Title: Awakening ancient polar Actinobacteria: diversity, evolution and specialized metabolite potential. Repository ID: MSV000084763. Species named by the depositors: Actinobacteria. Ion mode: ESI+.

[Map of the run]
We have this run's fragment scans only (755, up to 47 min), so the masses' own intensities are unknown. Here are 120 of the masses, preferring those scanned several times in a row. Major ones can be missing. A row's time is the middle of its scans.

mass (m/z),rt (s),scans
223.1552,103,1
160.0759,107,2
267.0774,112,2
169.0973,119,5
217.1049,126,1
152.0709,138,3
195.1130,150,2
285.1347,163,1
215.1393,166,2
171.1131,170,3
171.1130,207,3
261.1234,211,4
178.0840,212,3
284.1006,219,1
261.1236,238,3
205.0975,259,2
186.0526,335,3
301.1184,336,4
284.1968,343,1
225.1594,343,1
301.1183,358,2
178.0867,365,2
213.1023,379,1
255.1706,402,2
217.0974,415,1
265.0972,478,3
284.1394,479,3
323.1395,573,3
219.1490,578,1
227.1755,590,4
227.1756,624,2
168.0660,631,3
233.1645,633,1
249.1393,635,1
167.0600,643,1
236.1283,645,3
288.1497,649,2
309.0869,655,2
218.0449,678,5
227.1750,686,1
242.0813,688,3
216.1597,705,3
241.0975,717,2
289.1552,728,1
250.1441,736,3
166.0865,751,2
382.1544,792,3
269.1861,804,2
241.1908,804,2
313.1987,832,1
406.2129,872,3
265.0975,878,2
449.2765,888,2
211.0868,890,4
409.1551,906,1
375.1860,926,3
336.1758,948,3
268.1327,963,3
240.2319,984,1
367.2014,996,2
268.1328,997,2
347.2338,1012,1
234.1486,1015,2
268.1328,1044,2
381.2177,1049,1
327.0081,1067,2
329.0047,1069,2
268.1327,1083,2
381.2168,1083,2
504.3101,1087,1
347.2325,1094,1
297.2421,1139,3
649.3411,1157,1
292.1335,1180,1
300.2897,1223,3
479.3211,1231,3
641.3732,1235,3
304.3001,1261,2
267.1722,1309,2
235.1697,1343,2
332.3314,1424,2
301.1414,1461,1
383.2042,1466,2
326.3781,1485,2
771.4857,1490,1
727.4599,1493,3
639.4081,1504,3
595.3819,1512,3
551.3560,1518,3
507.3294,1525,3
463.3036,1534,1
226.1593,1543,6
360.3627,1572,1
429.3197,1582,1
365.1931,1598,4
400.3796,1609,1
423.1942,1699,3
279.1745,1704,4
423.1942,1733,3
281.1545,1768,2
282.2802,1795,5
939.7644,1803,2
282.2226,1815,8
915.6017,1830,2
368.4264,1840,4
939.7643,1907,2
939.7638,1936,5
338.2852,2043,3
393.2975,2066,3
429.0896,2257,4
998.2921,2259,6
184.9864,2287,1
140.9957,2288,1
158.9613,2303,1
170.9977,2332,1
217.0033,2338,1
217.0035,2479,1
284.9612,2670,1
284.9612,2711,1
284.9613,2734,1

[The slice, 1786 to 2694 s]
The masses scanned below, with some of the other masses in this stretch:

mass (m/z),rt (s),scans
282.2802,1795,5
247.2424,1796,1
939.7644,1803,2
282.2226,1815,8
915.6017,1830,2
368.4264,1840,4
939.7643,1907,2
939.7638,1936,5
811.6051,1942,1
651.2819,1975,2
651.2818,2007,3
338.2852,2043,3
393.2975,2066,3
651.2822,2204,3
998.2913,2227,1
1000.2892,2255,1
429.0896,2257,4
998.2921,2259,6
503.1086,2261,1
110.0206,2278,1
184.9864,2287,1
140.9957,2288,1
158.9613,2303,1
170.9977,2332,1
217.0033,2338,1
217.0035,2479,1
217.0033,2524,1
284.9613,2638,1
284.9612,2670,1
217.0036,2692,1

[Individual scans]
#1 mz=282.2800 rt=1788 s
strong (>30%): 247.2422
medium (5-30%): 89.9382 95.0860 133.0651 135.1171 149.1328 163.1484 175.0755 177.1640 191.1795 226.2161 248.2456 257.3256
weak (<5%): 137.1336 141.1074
The ion is C18H36NO+.
Peak assignments: m/z 95.0860 C7H11+; m/z 135.1171 C10H15+; m/z 137.1336 C10H17+; m/z 149.1328 C11H17+; m/z 226.2161 C14H28NO+; m/z 247.2422 C18H31+

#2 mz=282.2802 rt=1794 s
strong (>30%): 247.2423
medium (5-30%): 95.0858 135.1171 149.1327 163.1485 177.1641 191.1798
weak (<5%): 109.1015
The ion is C18H36NO+. Class: Fatty Acyls.
Peak assignments: m/z 95.0858 C7H11+; m/z 109.1015 C8H13+; m/z 135.1171 C10H15+; m/z 149.1327 C11H17+; m/z 247.2423 C18H31+

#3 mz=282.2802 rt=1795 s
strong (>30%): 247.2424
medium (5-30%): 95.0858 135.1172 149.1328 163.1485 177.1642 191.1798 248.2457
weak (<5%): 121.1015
The ion is C18H36NO+. Class: Fatty Acyls.
Peak assignments: m/z 95.0858 C7H11+; m/z 121.1015 C9H13+; m/z 135.1172 C10H15+; m/z 149.1328 C11H17+; m/z 247.2424 C18H31+

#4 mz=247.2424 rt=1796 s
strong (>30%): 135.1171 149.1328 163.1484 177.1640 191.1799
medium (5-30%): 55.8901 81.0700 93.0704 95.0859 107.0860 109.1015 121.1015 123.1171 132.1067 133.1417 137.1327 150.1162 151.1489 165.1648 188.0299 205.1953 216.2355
The ion is C18H31+. May be an in-source fragment.
Peak assignments: m/z 81.0700 C6H9+; m/z 93.0704 C7H9+; m/z 95.0859 C7H11+; m/z 107.0860 C8H11+; m/z 109.1015 C8H13+; m/z 121.1015 C9H13+; m/z 123.1171 C9H15+; m/z 135.1171 C10H15+; m/z 137.1327 C10H17+; m/z 149.1328 C11H17+; m/z 151.1489 C11H19+; m/z 163.1484 C12H19+; m/z 165.1648 C12H21+; m/z 177.1640 C13H21+; m/z 191.1799 C14H23+; m/z 205.1953 C15H25+

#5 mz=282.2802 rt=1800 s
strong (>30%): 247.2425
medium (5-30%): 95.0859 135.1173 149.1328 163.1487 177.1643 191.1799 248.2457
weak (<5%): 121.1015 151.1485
The ion is C18H36NO+. Class: Fatty Acyls.
Peak assignments: m/z 95.0859 C7H11+; m/z 121.1015 C9H13+; m/z 135.1173 C10H15+; m/z 149.1328 C11H17+; m/z 151.1485 C11H19+; m/z 247.2425 C18H31+

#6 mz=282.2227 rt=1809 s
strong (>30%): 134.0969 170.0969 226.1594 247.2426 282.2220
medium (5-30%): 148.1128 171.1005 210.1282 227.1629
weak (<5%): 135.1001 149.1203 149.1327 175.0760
C20H28N+; most likely C20H27N as [M+H]+. No structure assigned. Class: Benzene and substituted derivatives.
Peak assignments: m/z 134.0969 C9H12N+; m/z 148.1128 C10H14N+; m/z 149.1327 C11H17+; m/z 170.0969 C12H12N+; m/z 210.1282 C15H16N+; m/z 226.1594 C16H20N+; m/z 282.2220 C20H28N+ precursor
Chance of each structure for C20H27N [M+H]+: DBDPA, CC(C)(C)c1ccc(Nc2ccc(C(C)(C)C)cc2)cc1, p=0.29; none of these, p=0.71

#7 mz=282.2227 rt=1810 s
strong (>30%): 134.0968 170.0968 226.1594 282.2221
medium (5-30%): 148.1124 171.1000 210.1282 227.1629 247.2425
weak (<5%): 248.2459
C20H28N+; most likely C20H27N as [M+H]+. No structure assigned.
Peak assignments: m/z 134.0968 C9H12N+; m/z 148.1124 C10H14N+; m/z 170.0968 C12H12N+; m/z 210.1282 C15H16N+; m/z 226.1594 C16H20N+; m/z 282.2221 C20H28N+ precursor
Chance of each structure for C20H27N [M+H]+: DBDPA, CC(C)(C)c1ccc(Nc2ccc(C(C)(C)C)cc2)cc1, p=0.29; none of these, p=0.71

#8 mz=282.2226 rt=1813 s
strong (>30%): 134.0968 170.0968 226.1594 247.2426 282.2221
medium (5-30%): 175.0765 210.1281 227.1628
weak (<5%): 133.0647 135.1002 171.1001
C20H28N+; most likely C20H27N as [M+H]+. No structure assigned. Class: Benzene and substituted derivatives.
Peak assignments: m/z 134.0968 C9H12N+; m/z 170.0968 C12H12N+; m/z 210.1281 C15H16N+; m/z 226.1594 C16H20N+; m/z 282.2221 C20H28N+ precursor
Chance of each structure for C20H27N [M+H]+: DBDPA, CC(C)(C)c1ccc(Nc2ccc(C(C)(C)C)cc2)cc1, p=0.29; none of these, p=0.71

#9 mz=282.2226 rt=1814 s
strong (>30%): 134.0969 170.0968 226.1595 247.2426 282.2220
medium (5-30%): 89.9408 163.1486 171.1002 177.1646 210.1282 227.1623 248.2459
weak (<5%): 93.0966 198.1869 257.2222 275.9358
C20H28N+; most likely C20H27N as [M+H]+. No structure assigned. Class: Benzene and substituted derivatives.
Peak assignments: m/z 134.0969 C9H12N+; m/z 163.1486 C12H19+; m/z 170.0968 C12H12N+; m/z 177.1646 C13H21+; m/z 210.1282 C15H16N+; m/z 226.1595 C16H20N+; m/z 282.2220 C20H28N+ precursor
Chance of each structure for C20H27N [M+H]+: DBDPA, CC(C)(C)c1ccc(Nc2ccc(C(C)(C)C)cc2)cc1, p=0.29; none of these, p=0.71

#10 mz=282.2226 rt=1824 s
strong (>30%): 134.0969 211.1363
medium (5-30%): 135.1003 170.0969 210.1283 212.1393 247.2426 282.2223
C20H28N+; most likely C20H27N as [M+H]+. No structure assigned. Class: Benzene and substituted derivatives.
Peak assignments: m/z 134.0969 C9H12N+; m/z 170.0969 C12H12N+; m/z 210.1283 C15H16N+; m/z 211.1363 C15H17N+•; m/z 282.2223 C20H28N+ precursor
Chance of each structure for C20H27N [M+H]+: N-phenyl-4-(2,4,4-trimethylpentan-2-yl)aniline, CC(C)(C)CC(C)(C)c1ccc(Nc2ccccc2)cc1, p=0.32; DBDPA, CC(C)(C)c1ccc(Nc2ccc(C(C)(C)C)cc2)cc1, p=0.04; none of these, p=0.64

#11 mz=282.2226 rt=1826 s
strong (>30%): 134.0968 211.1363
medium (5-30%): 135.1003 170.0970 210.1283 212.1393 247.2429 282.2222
C20H28N+; most likely C20H27N as [M+H]+. No structure assigned. Class: Benzene and substituted derivatives.
Peak assignments: m/z 134.0968 C9H12N+; m/z 170.0970 C12H12N+; m/z 210.1283 C15H16N+; m/z 211.1363 C15H17N+•; m/z 282.2222 C20H28N+ precursor
Chance of each structure for C20H27N [M+H]+: N-phenyl-4-(2,4,4-trimethylpentan-2-yl)aniline, CC(C)(C)CC(C)(C)c1ccc(Nc2ccccc2)cc1, p=0.32; DBDPA, CC(C)(C)c1ccc(Nc2ccc(C(C)(C)C)cc2)cc1, p=0.04; none of these, p=0.64

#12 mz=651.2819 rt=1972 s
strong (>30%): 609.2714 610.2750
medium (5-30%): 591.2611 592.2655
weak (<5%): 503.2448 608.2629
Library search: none. Tentative formulas, best first: C34H44NaO11+ 0.12. Mass differences fit C2H2O to 609.2714, C2H4O2 to 591.2611.

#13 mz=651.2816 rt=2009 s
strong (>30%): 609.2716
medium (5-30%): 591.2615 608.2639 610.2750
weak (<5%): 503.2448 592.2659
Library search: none. Tentative formulas, best first: C34H44NaO11+ 0.16. Mass differences fit C2H2O to 609.2716.

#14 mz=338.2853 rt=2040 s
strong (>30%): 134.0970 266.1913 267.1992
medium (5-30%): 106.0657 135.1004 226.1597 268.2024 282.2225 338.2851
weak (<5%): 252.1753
The ion is C24H36N+. Class: Benzene and substituted derivatives.
Peak assignments: m/z 106.0657 C7H8N+; m/z 134.0970 C9H12N+; m/z 226.1597 C16H20N+; m/z 252.1753 C18H22N+; m/z 266.1913 C19H24N+; m/z 267.1992 C19H25N+•; m/z 282.2225 C20H28N+; m/z 338.2851 C24H36N+ precursor

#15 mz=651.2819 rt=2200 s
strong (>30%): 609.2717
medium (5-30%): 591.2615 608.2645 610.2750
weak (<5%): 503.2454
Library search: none. Tentative formulas, best first: C34H44NaO11+ 0.11. Mass differences fit C2H2O to 609.2717, C2H4O2 to 591.2615.

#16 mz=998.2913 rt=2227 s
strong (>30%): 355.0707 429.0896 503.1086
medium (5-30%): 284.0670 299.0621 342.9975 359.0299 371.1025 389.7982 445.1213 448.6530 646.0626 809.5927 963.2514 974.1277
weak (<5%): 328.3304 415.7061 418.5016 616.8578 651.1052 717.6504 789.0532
Reads as siloxane background ion.

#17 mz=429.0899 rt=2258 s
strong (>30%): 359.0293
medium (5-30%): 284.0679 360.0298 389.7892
Reads as siloxane background ion.

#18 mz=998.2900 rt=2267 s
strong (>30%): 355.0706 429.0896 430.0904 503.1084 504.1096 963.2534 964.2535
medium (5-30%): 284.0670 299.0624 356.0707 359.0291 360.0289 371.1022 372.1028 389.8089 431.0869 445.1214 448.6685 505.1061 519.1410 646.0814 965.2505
Reads as siloxane background ion. A better scan would help confirm this.

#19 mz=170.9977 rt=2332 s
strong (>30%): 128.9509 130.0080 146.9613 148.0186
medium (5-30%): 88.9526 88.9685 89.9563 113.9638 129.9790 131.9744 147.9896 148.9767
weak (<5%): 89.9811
Reads as inorganic or metal-containing ion.

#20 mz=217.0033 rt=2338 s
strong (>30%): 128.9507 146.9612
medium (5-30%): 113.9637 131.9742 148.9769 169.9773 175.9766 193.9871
Reads as inorganic or metal-containing ion.

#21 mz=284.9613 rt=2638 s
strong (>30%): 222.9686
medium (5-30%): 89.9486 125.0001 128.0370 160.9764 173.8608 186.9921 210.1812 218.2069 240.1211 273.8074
Tentatively Tris(2-chloroethyl) phosphate, O=P(OCCCl)(OCCCl)OCCCl (C6H12Cl3O4P, [M+H]+).
Chance of each structure for C6H12Cl3O4P [M+H]+: Tris(2-chloroethyl) phosphate, O=P(OCCCl)(OCCCl)OCCCl, p=0.67; none of these, p=0.33

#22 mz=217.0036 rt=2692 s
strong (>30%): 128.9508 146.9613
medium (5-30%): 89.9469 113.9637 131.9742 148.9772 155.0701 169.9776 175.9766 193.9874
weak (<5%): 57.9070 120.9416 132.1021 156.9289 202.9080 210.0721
Reads as inorganic or metal-containing ion.

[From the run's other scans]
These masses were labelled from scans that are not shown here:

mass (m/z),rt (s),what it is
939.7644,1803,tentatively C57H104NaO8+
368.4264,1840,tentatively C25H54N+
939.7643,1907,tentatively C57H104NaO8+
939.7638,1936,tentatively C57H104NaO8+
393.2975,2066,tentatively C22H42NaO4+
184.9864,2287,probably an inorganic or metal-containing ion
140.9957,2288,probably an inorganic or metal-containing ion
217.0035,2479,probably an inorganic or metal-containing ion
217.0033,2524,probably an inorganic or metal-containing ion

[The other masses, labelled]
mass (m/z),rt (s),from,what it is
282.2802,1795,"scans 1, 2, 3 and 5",C18H36NO+
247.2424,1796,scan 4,C18H31+
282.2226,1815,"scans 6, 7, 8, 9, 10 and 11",probably C20H27N [M+H]+
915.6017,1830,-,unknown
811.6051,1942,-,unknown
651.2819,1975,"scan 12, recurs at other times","unknown (perhaps background, or a peak's tail)"
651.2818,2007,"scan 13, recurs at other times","unknown (perhaps background, or a peak's tail)"
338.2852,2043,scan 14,C24H36N+
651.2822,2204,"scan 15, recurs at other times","unknown (perhaps background, or a peak's tail)"
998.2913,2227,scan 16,probably a siloxane background ion
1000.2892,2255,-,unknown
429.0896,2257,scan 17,probably a siloxane background ion
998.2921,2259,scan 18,probably a siloxane background ion
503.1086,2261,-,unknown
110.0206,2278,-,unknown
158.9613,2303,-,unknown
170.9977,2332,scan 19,probably an inorganic or metal-containing ion
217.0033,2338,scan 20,probably an inorganic or metal-containing ion
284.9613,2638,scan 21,"tentatively Tris(2-chloroethyl) phosphate, C6H12Cl3O4P [M+H]+, usually a lab contaminant"
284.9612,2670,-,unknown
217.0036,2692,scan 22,probably an inorganic or metal-containing ion